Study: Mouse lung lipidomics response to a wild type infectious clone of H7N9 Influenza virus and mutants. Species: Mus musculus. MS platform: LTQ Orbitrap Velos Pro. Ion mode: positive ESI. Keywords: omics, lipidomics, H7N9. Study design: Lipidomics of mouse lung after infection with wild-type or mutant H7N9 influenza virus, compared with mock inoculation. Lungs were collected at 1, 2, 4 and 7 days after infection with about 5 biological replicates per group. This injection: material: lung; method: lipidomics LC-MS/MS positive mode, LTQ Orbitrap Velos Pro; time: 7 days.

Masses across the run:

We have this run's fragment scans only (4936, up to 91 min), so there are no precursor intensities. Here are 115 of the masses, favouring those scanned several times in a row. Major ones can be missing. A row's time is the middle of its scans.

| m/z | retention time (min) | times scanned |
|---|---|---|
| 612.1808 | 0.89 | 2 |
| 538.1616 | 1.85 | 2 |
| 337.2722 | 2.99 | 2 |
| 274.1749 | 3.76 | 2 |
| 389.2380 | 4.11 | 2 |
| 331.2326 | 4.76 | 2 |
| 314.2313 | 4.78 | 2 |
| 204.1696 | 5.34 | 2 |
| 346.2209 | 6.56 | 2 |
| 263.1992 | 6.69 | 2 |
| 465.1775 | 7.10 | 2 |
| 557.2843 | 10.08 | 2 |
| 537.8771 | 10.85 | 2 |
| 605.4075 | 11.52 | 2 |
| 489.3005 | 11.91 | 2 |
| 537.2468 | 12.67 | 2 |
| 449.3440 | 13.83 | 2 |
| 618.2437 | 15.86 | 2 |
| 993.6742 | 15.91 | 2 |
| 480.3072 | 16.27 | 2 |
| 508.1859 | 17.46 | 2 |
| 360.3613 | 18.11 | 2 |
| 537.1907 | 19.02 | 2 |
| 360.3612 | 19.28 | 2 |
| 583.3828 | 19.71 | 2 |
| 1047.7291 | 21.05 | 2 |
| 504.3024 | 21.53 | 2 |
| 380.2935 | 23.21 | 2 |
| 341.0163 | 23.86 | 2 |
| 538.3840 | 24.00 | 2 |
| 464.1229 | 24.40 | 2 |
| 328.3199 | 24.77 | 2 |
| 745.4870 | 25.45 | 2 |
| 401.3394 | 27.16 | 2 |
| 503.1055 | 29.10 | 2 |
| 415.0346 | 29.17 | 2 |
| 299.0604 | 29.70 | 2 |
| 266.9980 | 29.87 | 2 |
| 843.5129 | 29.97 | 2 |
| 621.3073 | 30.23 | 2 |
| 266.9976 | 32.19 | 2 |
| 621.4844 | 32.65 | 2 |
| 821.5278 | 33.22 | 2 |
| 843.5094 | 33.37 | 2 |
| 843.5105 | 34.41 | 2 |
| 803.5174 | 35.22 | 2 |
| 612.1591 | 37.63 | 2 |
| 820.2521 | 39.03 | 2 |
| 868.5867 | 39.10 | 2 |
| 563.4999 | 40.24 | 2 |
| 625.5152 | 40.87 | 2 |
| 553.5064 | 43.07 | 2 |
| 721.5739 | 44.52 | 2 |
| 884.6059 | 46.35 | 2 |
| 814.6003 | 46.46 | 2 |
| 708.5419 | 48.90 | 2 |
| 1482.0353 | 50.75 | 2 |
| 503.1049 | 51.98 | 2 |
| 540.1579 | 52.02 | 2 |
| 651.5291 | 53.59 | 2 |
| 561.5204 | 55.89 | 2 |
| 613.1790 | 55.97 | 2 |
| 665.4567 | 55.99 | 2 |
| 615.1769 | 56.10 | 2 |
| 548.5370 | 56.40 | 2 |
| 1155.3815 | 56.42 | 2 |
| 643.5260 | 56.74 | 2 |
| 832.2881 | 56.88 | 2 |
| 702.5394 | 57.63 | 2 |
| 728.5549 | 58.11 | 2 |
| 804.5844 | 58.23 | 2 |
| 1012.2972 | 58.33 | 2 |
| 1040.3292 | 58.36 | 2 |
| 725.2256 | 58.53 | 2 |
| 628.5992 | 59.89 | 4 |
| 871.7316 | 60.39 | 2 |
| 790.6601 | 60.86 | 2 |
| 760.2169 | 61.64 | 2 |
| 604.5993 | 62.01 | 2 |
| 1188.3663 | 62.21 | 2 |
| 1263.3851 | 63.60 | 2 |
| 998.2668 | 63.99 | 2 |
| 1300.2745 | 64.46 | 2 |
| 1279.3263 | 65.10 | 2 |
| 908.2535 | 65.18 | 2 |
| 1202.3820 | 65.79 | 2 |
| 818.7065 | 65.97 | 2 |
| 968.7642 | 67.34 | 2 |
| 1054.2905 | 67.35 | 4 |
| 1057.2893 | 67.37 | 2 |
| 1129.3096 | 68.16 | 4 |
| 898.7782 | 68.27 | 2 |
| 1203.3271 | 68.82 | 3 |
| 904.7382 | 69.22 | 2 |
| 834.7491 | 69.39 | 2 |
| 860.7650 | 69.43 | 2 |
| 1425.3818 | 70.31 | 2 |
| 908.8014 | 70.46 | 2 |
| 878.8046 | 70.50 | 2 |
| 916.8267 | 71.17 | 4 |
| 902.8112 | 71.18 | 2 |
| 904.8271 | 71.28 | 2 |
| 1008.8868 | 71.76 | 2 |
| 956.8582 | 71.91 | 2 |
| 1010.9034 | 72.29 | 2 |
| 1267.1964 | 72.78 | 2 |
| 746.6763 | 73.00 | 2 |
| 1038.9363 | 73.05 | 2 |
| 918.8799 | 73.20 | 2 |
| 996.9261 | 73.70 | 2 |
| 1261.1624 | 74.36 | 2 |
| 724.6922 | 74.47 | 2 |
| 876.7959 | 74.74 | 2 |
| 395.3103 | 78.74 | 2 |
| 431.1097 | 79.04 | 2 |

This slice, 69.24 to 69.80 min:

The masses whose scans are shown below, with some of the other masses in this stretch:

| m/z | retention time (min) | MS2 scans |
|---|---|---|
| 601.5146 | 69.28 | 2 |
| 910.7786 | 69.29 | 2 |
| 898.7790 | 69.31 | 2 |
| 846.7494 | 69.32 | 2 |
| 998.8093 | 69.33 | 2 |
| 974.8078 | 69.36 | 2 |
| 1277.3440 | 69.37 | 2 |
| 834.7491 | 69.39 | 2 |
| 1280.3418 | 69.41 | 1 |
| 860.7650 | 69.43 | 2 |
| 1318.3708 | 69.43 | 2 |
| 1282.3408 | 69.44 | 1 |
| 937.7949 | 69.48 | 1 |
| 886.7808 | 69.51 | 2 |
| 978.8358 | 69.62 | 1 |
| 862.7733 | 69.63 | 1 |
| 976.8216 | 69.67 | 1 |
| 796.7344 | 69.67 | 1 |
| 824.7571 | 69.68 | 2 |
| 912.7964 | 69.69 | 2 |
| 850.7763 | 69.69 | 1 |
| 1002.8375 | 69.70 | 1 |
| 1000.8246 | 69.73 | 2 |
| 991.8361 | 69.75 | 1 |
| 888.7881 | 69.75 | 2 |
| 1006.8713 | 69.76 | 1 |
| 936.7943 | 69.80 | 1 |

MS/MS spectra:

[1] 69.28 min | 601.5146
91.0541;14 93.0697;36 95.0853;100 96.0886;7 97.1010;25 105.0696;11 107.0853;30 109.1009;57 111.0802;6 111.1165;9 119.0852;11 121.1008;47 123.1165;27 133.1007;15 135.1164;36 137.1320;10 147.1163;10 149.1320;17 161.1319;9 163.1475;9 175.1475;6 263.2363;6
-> Likely formula C39H70O5 ([M+H-H2O]+, ion C39H69O4+). (p = 0.82).
Peak formulas, by exact mass: m/z 91.0541 C7H7+ | m/z 93.0697 C7H9+ | m/z 95.0853 C7H11+ | m/z 97.1010 C7H13+ | m/z 105.0696 C8H9+ | m/z 107.0853 C8H11+ | m/z 109.1009 C8H13+ | m/z 111.0802 C7H11O+ | m/z 111.1165 C8H15+ | m/z 119.0852 C9H11+ | m/z 121.1008 C9H13+ | m/z 123.1165 C9H15+ | m/z 133.1007 C10H13+ | m/z 135.1164 C10H15+ | m/z 137.1320 C10H17+ | m/z 147.1163 C11H15+ | m/z 149.1320 C11H17+ | m/z 161.1319 C12H17+ | m/z 163.1475 C12H19+ | m/z 175.1475 C13H19+ | m/z 263.2363 C18H31O+

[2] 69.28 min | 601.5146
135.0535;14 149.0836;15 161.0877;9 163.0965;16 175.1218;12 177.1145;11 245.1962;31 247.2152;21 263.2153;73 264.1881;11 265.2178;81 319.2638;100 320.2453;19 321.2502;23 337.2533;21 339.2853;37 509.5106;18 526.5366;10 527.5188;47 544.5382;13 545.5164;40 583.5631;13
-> Best ion formula, uncertain: C39H69O4+. A better scan would help confirm this.

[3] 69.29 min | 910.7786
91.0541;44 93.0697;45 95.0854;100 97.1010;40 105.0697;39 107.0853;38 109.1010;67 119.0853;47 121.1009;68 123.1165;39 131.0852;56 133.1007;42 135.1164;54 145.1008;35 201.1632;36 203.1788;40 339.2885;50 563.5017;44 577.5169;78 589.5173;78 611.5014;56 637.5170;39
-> Lipid: TG 55:6 (C58H100O6, [M+NH4]+).
Peak formulas, by exact mass: m/z 91.0541 C7H7+ | m/z 93.0697 C7H9+ | m/z 95.0854 C7H11+ | m/z 97.1010 C7H13+ | m/z 105.0697 C8H9+ | m/z 107.0853 C8H11+ | m/z 109.1010 C8H13+ | m/z 119.0853 C9H11+ | m/z 121.1009 C9H13+ | m/z 123.1165 C9H15+ | m/z 131.0852 C10H11+ | m/z 133.1007 C10H13+ | m/z 135.1164 C10H15+ | m/z 145.1008 C11H13+ | m/z 201.1632 C15H21+ | m/z 203.1788 C15H23+ | m/z 339.2885 C21H39O3+ | m/z 563.5017 C36H67O4+ | m/z 577.5169 C37H69O4+ | m/z 589.5173 C38H69O4+ | m/z 611.5014 C40H67O4+ | m/z 637.5170 C42H69O4+

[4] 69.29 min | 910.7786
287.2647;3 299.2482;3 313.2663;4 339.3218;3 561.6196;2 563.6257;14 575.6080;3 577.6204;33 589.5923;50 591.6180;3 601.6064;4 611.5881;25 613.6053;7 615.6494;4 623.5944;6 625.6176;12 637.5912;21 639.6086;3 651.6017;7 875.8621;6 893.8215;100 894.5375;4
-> Best ion formula, uncertain: C58H104NO6+.

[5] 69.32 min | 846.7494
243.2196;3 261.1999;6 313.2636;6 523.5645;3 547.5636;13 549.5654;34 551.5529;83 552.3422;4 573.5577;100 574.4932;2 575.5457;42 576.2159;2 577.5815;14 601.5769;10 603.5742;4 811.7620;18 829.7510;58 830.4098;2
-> Best ion formula, uncertain: C53H100NO6+. (p = 0.85).
Peak formulas, by exact mass: m/z 551.5529 C40H71+ | m/z 573.5577 C39H73O2+ | m/z 829.7510 C53H99NO5+•

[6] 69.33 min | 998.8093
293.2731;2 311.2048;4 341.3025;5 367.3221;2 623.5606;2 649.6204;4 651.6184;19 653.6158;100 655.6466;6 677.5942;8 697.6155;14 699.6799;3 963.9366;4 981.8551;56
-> Ion formula C65H108NO6+; adduct and structure open. A better scan would help confirm this.

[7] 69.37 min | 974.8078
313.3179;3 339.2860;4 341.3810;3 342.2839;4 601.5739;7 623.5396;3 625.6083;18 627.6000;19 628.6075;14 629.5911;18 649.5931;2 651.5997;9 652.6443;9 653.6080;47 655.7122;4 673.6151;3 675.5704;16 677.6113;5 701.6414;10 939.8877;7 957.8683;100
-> Ion formula C63H108NO6+; adduct and structure open. A better scan would help confirm this.

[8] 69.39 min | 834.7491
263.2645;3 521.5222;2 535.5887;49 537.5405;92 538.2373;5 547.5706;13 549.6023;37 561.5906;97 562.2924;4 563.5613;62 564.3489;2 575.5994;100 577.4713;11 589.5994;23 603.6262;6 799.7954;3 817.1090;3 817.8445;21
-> Ion formula C52H100NO6+; adduct and structure open. A better scan would help confirm this.

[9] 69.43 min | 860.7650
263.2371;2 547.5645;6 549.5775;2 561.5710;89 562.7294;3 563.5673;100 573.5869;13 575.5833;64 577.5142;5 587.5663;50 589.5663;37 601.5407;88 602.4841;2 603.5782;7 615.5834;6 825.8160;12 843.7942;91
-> Best ion formula, uncertain: C54H102NO6+.

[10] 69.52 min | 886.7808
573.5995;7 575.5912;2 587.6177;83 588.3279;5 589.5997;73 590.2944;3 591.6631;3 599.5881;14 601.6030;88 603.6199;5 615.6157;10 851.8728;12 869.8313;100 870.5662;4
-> Best ion formula, uncertain: C56H104NO6+.

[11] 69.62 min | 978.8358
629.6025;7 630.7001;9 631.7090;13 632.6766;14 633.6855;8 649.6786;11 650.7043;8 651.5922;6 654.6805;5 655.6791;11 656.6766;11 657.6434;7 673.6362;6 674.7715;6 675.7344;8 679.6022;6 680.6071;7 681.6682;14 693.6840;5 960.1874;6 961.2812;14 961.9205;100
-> Best ion formula, uncertain: C63H110NO6+. The selected precursor is its M+2 isotope peak.

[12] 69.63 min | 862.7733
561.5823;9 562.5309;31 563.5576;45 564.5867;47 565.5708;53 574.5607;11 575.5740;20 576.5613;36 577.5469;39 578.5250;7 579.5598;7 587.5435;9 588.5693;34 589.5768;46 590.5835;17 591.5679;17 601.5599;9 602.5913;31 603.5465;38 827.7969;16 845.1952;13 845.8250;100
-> Best ion formula, uncertain: C54H102NO6+. The selected precursor is its M+2 isotope peak.

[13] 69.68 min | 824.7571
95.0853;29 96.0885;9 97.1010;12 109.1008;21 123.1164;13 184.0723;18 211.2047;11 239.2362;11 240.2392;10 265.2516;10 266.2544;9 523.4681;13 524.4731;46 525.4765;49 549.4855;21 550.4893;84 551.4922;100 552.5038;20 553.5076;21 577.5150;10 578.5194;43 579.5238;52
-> Best ion formula, uncertain: C51H100NO6+. The selected precursor is its M+2 isotope peak.

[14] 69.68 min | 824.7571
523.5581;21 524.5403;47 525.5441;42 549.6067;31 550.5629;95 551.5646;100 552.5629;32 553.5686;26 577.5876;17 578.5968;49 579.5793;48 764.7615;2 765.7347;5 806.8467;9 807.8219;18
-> Best ion formula, uncertain: C51H100NO6+. The selected precursor is its M+2 isotope peak.

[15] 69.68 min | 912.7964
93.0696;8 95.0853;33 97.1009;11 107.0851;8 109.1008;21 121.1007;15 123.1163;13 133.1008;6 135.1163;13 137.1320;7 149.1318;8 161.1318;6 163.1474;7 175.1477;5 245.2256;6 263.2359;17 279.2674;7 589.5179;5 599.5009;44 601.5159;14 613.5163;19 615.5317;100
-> triacylglycerol; TG 55:5; C58H102O6; [M+NH4]+.
Peak formulas, by exact mass: m/z 93.0696 C7H9+ | m/z 95.0853 C7H11+ | m/z 97.1009 C7H13+ | m/z 107.0851 C8H11+ | m/z 109.1008 C8H13+ | m/z 121.1007 C9H13+ | m/z 123.1163 C9H15+ | m/z 133.1008 C10H13+ | m/z 135.1163 C10H15+ | m/z 137.1320 C10H17+ | m/z 149.1318 C11H17+ | m/z 161.1318 C12H17+ | m/z 163.1474 C12H19+ | m/z 175.1477 C13H19+ | m/z 245.2256 C18H29+ | m/z 263.2359 C18H31O+ | m/z 279.2674 C19H35O+ | m/z 589.5179 C38H69O4+ | m/z 599.5009 C39H67O4+ | m/z 601.5159 C39H69O4+ | m/z 613.5163 C40H69O4+ | m/z 615.5317 C40H71O4+

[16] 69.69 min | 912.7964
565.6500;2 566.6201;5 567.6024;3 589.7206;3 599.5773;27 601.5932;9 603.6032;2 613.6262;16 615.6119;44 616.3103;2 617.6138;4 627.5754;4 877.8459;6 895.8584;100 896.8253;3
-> Ion formula C58H106NO6+; adduct and structure open. A better scan would help confirm this. Some main peaks are unassigned, so the spectrum may be mixed.

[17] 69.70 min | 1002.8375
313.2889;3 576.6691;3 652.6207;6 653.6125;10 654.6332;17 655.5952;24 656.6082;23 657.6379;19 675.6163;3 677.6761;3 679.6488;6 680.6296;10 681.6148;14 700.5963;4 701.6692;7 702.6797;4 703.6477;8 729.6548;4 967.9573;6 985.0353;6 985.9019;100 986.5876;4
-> Best ion formula, uncertain: C65H110NO6+. The selected precursor is its M+2 isotope peak.

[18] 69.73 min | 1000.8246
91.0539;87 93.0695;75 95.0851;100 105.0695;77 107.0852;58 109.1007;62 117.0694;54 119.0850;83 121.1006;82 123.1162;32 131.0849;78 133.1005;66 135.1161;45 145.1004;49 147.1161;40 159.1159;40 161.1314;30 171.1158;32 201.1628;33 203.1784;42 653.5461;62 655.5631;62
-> Lipid: TG 62:10 (C65H106O6, [M+NH4]+).
Peak formulas, by exact mass: m/z 91.0539 C7H7+ | m/z 93.0695 C7H9+ | m/z 95.0851 C7H11+ | m/z 105.0695 C8H9+ | m/z 107.0852 C8H11+ | m/z 109.1007 C8H13+ | m/z 117.0694 C9H9+ | m/z 119.0850 C9H11+ | m/z 121.1006 C9H13+ | m/z 123.1162 C9H15+ | m/z 131.0849 C10H11+ | m/z 133.1005 C10H13+ | m/z 135.1161 C10H15+ | m/z 145.1004 C11H13+ | m/z 147.1161 C11H15+ | m/z 159.1159 C12H15+ | m/z 161.1314 C12H17+ | m/z 171.1158 C13H15+ | m/z 201.1628 C15H21+ | m/z 203.1784 C15H23+ | m/z 653.5461 C43H73O4+ | m/z 655.5631 C43H75O4+

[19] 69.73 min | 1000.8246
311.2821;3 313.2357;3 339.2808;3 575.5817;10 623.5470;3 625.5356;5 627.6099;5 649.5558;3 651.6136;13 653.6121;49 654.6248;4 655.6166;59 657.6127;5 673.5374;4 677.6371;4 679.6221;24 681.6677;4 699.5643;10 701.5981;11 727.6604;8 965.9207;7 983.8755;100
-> Ion formula C65H110NO6+; adduct and structure open. A better scan would help confirm this.

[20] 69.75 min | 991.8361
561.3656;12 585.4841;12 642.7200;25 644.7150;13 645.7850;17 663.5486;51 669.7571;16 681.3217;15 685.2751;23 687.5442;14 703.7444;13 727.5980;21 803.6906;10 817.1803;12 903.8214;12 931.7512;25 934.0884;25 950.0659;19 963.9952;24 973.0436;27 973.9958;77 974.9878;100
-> Best ion formula, uncertain: C63H111N2O6+. This ion alone may not settle the call.

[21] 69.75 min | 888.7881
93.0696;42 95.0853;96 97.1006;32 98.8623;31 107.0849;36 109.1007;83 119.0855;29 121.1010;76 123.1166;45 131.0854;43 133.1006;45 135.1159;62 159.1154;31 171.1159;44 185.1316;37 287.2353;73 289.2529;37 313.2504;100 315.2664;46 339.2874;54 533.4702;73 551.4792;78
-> Fragments with one fitting formula: 171.1159 C13H15+, 135.1159 C10H15+, 133.1006 C10H13+, 131.0854 C10H11+, 123.1166 C9H15+, 121.1010 C9H13+, 119.0855 C9H11+, 109.1007 C8H13+, 107.0849 C8H11+, 97.1006 C7H13+, 95.0853 C7H11+, 93.0696 C7H9+.

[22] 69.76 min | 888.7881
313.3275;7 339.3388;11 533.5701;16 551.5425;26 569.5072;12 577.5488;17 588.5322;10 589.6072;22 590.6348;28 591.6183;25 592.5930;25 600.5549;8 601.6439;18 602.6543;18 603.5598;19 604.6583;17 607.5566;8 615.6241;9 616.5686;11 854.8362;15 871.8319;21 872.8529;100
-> Best ion formula, uncertain: C56H104NO6+. The selected precursor is its M+2 isotope peak.

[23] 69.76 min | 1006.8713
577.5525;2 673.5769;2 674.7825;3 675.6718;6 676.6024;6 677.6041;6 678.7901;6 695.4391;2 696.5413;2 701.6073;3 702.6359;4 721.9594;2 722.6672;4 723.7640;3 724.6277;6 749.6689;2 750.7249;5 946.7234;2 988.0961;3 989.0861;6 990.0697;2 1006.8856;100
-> Best ion formula, uncertain: C65H116NO6+. A better scan would help confirm this.

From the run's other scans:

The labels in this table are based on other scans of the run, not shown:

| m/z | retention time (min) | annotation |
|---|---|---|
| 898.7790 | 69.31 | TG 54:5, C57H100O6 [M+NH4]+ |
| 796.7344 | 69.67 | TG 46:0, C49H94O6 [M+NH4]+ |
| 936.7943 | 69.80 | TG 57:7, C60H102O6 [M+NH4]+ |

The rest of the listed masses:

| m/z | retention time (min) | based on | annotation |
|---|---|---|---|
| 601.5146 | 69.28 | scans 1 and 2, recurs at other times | probably C39H70O5 [M+H-H2O]+ (perhaps background, or a peak's tail) |
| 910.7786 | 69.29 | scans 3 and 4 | TG 55:6, C58H100O6 [M+NH4]+ |
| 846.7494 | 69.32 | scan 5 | tentatively C53H100NO6+ |
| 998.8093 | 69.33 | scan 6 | probably C65H108NO6+ |
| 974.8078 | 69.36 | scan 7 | probably C63H108NO6+ |
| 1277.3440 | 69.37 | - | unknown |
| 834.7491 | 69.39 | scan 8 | probably C52H100NO6+ |
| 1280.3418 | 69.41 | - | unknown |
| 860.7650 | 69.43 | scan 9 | tentatively C54H102NO6+ |
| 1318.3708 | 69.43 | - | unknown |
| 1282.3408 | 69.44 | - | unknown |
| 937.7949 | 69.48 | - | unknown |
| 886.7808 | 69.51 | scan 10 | tentatively C56H104NO6+ |
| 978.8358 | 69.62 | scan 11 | perhaps an isotope peak of C63H110NO6+ |
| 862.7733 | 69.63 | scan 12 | perhaps an isotope peak of C54H102NO6+ |
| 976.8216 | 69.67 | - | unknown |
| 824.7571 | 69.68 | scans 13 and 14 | perhaps an isotope peak of C51H100NO6+ |
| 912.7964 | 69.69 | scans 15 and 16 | TG 55:5, C58H102O6 [M+NH4]+ |
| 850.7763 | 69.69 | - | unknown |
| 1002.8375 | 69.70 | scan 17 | perhaps an isotope peak of C65H110NO6+ |
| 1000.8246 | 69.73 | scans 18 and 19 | TG 62:10, C65H106O6 [M+NH4]+ |
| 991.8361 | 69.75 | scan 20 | tentatively C63H111N2O6+ |
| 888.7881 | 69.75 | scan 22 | perhaps an isotope peak of C56H104NO6+ |
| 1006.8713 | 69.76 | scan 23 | tentatively C65H116NO6+ |